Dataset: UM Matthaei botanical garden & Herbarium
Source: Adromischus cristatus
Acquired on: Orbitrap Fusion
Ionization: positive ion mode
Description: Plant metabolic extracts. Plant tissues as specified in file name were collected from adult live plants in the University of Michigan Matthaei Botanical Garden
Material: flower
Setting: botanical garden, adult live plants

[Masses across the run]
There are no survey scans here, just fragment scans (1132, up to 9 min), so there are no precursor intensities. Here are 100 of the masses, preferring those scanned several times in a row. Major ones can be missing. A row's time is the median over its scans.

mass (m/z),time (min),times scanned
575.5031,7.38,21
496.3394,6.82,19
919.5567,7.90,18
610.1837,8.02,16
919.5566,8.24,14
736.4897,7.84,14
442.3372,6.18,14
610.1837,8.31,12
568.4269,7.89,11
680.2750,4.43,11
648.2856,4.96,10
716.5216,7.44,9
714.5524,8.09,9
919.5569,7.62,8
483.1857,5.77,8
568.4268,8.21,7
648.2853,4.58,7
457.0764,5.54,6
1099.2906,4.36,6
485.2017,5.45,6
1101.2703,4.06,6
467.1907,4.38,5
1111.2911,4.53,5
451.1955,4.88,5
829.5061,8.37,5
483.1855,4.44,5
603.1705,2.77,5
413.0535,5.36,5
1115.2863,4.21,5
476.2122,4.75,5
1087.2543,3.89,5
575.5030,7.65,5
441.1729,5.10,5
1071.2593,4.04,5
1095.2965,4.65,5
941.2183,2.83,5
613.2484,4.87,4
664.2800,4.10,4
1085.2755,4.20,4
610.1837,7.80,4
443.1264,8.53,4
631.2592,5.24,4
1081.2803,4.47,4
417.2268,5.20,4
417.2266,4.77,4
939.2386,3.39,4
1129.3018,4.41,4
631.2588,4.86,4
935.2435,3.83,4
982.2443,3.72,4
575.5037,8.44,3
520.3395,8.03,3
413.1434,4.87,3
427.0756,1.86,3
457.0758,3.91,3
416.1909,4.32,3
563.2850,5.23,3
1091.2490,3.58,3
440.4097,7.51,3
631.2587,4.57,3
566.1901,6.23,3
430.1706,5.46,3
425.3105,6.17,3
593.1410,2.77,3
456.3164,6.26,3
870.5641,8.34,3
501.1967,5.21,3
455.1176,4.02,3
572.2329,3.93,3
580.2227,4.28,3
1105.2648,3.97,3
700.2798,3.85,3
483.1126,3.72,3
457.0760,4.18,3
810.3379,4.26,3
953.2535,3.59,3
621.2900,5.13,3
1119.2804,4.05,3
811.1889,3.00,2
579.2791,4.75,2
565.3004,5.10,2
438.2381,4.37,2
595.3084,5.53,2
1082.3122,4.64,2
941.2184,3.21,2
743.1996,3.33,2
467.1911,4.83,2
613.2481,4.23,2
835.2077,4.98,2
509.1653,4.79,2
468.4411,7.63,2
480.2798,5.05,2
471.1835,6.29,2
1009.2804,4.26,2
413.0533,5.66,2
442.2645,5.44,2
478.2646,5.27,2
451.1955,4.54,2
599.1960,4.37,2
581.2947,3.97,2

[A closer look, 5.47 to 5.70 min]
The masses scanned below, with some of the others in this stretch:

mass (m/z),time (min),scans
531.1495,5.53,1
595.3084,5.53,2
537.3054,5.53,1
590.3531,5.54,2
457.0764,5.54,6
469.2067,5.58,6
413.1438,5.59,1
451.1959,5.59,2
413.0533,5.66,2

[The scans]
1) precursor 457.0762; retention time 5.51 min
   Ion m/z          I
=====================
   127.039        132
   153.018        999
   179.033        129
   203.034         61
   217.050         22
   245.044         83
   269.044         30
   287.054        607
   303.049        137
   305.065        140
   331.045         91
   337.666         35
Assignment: Ion C22H17O11+, likely [M+H]+ of C22H16O11; structure open. Confidence 0.92.
Fragment ions: 127.039 C6H7O3+; 153.018 C7H5O4+; 179.033 C9H7O4+; 203.034 C11H7O4+; 245.044 C13H9O5+; 287.054 C15H11O6+; 303.049 C15H11O7+; 305.065 C15H13O7+; 331.045 C16H11O8+

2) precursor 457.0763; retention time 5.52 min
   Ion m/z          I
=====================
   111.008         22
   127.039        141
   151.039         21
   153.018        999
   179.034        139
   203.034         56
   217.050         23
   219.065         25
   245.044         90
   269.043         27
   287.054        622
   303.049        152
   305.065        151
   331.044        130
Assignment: Composition C22H17O11+; not identified further. Confidence 0.98.
Fragment ions: 127.039 C6H7O3+; 153.018 C7H5O4+; 179.034 C9H7O4+; 203.034 C11H7O4+; 245.044 C13H9O5+; 287.054 C15H11O6+; 303.049 C15H11O7+; 305.065 C15H13O7+; 331.044 C16H11O8+

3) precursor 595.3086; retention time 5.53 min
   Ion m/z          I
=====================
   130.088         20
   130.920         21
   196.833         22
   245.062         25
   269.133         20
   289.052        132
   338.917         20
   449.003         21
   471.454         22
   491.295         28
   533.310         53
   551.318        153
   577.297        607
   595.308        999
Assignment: Ion C29H48NaO11+, likely [M+Na]+ of C29H48O11; structure open. Confidence 0.83. Likely class: Prenol lipids. This ion alone may not settle the call.
Fragment ions: 289.052 C9H14NaO9+; 533.310 C28H46NaO8+ (loss of CH2O3); 551.318 C28H48NaO9+ (loss of CO2); 577.297 C29H46NaO10+ (loss of H2O); 595.308 C29H48NaO11+ precursor

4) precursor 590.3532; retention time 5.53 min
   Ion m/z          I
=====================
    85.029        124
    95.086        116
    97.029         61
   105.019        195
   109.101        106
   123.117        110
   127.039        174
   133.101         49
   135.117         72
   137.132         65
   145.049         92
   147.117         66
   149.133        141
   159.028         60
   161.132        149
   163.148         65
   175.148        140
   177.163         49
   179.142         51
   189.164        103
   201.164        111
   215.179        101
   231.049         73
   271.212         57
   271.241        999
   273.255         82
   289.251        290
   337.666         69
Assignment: Elutes with scan 3, and the two masses fit one molecule, C29H48O11, as [M+Na]+ there and [M+NH4]+ here. The ion is then C29H52NO11+.
Fragment ions: 85.029 C4H5O2+; 95.086 C7H11+; 97.029 C5H5O2+; 105.019 C3H5O4+; 109.101 C8H13+; 123.117 C9H15+; 127.039 C6H7O3+; 133.101 C10H13+; 135.117 C10H15+; 137.132 C10H17+; 145.049 C6H9O4+; 147.117 C11H15+; 149.133 C11H17+; 159.028 C6H7O5+; 161.132 C12H17+; 163.148 C12H19+; 175.148 C13H19+; 177.163 C13H21+; 179.142 C12H19O+; 189.164 C14H21+; 201.164 C15H21+; 215.179 C16H23+; 231.049 C9H11O7+; 271.241 C20H31+

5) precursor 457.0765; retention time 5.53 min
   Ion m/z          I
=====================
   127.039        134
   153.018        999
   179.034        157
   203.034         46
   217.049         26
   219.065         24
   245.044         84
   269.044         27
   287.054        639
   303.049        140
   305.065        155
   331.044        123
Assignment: Composition C22H17O11+; not identified further. Confidence 0.98.
Fragment ions: 127.039 C6H7O3+; 153.018 C7H5O4+; 179.034 C9H7O4+; 203.034 C11H7O4+; 245.044 C13H9O5+; 287.054 C15H11O6+; 303.049 C15H11O7+; 305.065 C15H13O7+; 331.044 C16H11O8+

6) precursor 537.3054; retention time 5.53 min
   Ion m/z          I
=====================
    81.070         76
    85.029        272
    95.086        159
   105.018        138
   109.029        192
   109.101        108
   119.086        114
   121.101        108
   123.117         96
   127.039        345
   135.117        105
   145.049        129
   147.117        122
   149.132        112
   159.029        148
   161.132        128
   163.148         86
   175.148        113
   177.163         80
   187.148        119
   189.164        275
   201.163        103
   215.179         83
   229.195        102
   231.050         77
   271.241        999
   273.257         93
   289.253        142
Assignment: Tentative composition C29H45O9+. Confidence 0.76.
Fragment ions: 81.070 C6H9+; 85.029 C4H5O2+; 95.086 C7H11+; 105.018 C3H5O4+; 109.029 C6H5O2+; 109.101 C8H13+; 119.086 C9H11+; 121.101 C9H13+; 123.117 C9H15+; 127.039 C6H7O3+; 135.117 C10H15+; 145.049 C6H9O4+; 147.117 C11H15+; 149.132 C11H17+; 159.029 C6H7O5+; 161.132 C12H17+; 163.148 C12H19+; 175.148 C13H19+; 177.163 C13H21+; 187.148 C14H19+; 189.164 C14H21+; 201.163 C15H21+; 215.179 C16H23+; 229.195 C17H25+; 231.050 C9H11O7+; 271.241 C20H31+; 289.253 C20H33O+

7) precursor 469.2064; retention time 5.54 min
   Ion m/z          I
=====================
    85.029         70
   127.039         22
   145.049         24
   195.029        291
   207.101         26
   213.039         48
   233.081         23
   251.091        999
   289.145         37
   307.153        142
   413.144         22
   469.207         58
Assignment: Tentative composition C23H33O10+. Confidence 0.88.
Fragment ions: 85.029 C4H5O2+; 195.029 C9H7O5+; 213.039 C9H9O6+; 251.091 C13H15O5+; 469.207 C23H33O10+ precursor

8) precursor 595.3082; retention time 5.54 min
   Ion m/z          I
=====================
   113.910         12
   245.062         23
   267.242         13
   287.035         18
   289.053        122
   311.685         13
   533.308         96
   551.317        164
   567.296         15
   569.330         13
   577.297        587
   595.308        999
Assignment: Ion C29H48NaO11+, likely [M+Na]+ of C29H48O11; structure open. Confidence 0.83. Likely class: Prenol lipids. This ion alone may not settle the call.
Fragment ions: 289.053 C9H14NaO9+; 533.308 C28H46NaO8+ (loss of CH2O3); 577.297 C29H46NaO10+ (loss of H2O); 595.308 C29H48NaO11+ precursor

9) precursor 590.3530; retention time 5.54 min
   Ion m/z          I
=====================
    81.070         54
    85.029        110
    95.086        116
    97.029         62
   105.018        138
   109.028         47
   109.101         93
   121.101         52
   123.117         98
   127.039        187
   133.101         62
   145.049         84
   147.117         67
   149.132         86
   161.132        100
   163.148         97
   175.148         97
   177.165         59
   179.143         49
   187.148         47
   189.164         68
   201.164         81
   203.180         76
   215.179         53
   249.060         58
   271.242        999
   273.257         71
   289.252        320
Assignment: Comes out with scan 3, and together they fit one molecule, C29H48O11, as [M+Na]+ there and [M+NH4]+ here. That would make the ion C29H52NO11+.
Fragment ions: 81.070 C6H9+; 85.029 C4H5O2+; 95.086 C7H11+; 97.029 C5H5O2+; 105.018 C3H5O4+; 109.028 C6H5O2+; 109.101 C8H13+; 121.101 C9H13+; 123.117 C9H15+; 127.039 C6H7O3+; 133.101 C10H13+; 145.049 C6H9O4+; 147.117 C11H15+; 149.132 C11H17+; 161.132 C12H17+; 163.148 C12H19+; 175.148 C13H19+; 177.165 C13H21+; 179.143 C12H19O+; 187.148 C14H19+; 189.164 C14H21+; 201.164 C15H21+; 203.180 C15H23+; 215.179 C16H23+; 249.060 C9H13O8+; 271.242 C20H31+; 273.257 C20H33+; 289.252 C20H33O+

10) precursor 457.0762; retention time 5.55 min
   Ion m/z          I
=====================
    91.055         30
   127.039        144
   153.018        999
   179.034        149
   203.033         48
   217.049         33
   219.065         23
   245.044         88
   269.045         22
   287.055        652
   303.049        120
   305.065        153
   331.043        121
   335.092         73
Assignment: Ion C22H17O11+, likely [M+H]+ of C22H16O11; structure open. Confidence 0.92.
Fragment ions: 127.039 C6H7O3+; 153.018 C7H5O4+; 179.034 C9H7O4+; 203.033 C11H7O4+; 245.044 C13H9O5+; 287.055 C15H11O6+; 303.049 C15H11O7+; 305.065 C15H13O7+; 335.092 C20H15O5+

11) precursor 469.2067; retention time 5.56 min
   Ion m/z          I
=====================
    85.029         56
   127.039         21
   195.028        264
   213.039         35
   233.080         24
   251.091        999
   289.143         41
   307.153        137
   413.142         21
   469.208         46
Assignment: Tentative composition C23H33O10+. Confidence 0.88.
Fragment ions: 85.029 C4H5O2+; 195.028 C9H7O5+; 251.091 C13H15O5+; 289.143 C17H21O4+; 307.153 C17H23O5+; 469.208 C23H33O10+ precursor

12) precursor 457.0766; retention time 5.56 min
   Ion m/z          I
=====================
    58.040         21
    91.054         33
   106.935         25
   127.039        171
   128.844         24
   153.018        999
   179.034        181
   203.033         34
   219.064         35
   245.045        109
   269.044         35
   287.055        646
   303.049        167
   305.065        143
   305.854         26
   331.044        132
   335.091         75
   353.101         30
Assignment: Ion C22H17O11+, likely [M+H]+ of C22H16O11; structure open. Confidence 0.92.
Fragment ions: 127.039 C6H7O3+; 153.018 C7H5O4+; 179.034 C9H7O4+; 245.045 C13H9O5+; 287.055 C15H11O6+; 303.049 C15H11O7+; 305.065 C15H13O7+; 331.044 C16H11O8+; 335.091 C20H15O5+

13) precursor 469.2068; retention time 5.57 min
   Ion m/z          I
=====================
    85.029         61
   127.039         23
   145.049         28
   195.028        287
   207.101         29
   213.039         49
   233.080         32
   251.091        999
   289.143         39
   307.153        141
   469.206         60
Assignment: Tentative composition C23H33O10+. Confidence 0.88.
Fragment ions: 85.029 C4H5O2+; 195.028 C9H7O5+; 213.039 C9H9O6+; 251.091 C13H15O5+; 307.153 C17H23O5+; 469.206 C23H33O10+ precursor

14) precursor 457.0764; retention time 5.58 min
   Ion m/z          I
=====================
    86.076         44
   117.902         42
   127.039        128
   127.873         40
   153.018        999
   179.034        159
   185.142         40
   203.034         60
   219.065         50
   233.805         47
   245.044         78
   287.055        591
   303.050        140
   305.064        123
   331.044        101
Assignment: Ion C22H17O11+, likely [M+H]+ of C22H16O11; structure open. Confidence 0.92.
Fragment ions: 127.039 C6H7O3+; 153.018 C7H5O4+; 179.034 C9H7O4+; 203.034 C11H7O4+; 219.065 C12H11O4+; 245.044 C13H9O5+; 287.055 C15H11O6+; 303.050 C15H11O7+; 331.044 C16H11O8+

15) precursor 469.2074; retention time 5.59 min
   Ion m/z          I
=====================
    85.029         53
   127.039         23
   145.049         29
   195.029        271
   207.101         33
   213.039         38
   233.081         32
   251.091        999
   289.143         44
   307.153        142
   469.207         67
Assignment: Tentative composition C23H33O10+. Confidence 0.88.
Fragment ions: 85.029 C4H5O2+; 195.029 C9H7O5+; 251.091 C13H15O5+; 289.143 C17H21O4+; 307.153 C17H23O5+; 469.207 C23H33O10+ precursor

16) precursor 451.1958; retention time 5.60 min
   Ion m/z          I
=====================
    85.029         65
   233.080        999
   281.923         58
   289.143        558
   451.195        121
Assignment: Tentative composition C23H31O9+. Confidence 0.89.
Fragment ions: 85.029 C4H5O2+; 233.080 C13H13O4+; 289.143 C17H21O4+; 451.195 C23H31O9+ precursor

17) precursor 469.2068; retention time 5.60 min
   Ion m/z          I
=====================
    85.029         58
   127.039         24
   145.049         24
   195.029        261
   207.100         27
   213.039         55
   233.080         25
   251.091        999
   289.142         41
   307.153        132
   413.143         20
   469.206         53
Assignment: Tentative composition C23H33O10+. Confidence 0.88.
Fragment ions: 85.029 C4H5O2+; 195.029 C9H7O5+; 213.039 C9H9O6+; 251.091 C13H15O5+; 307.153 C17H23O5+; 469.206 C23H33O10+ precursor

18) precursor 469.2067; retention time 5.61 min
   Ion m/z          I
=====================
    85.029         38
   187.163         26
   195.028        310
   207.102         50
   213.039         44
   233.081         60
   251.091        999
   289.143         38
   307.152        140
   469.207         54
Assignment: Tentative composition C23H33O10+. Confidence 0.88.
Fragment ions: 195.028 C9H7O5+; 207.102 C12H15O3+; 213.039 C9H9O6+; 233.081 C13H13O4+; 251.091 C13H15O5+; 469.207 C23H33O10+ precursor

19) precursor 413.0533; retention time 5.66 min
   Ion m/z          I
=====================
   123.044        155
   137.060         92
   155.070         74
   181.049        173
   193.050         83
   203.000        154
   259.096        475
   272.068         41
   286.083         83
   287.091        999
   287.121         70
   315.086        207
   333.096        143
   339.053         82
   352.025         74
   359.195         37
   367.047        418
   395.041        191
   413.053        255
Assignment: Losses from the precursor: SO3 to 333.096. Fragments with one fitting formula: 155.070 C8H11O3+, 137.060 C8H9O2+, 123.044 C7H7O2+.

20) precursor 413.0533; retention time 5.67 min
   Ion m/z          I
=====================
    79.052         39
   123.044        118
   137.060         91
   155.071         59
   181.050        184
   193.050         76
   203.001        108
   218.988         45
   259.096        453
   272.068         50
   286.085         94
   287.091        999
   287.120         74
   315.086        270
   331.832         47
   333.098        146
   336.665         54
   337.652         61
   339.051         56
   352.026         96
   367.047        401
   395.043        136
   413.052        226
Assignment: Formula only (level 4): C17H16O10S, [M+H]+.
Fragment ions: 123.044 C7H7O2+; 137.060 C8H9O2+; 155.071 C8H11O3+; 181.050 C9H9O4+; 193.050 C10H9O4+; 203.001 C7H7O5S+; 259.096 C15H15O4+; 287.091 C16H15O5+; 315.086 C17H15O6+ (loss of H2O4S); 367.047 C16H15O8S+ (loss of CH2O2); 395.043 C17H15O9S+ (loss of H2O); 413.052 C17H17O10S+ precursor

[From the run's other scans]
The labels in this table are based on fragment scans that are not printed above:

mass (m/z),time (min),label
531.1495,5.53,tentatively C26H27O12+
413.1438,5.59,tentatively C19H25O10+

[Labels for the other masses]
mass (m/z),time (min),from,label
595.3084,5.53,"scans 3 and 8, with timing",probably [M+Na]+ of the molecule that gives 590.3531 (C29H48O11)
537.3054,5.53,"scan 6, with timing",probably [M+H-2H2O]+ of the molecule that gives 590.3531 (C29H48O11)
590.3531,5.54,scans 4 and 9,probably C29H48O11 [M+NH4]+
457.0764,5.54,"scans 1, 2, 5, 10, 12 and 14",probably C22H16O11 [M+H]+
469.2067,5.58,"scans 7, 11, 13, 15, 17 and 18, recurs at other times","tentatively C23H33O10+ (perhaps background, or a peak's tail)"
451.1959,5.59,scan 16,tentatively C23H31O9+
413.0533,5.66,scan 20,probably C17H16O10S [M+H]+

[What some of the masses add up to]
- At 5.54 min, 3 masses probably come from one molecule, C29H48O11: 590.3531 [M+NH4]+, 595.3084 [M+Na]+ and 537.3054 [M+H-2H2O]+.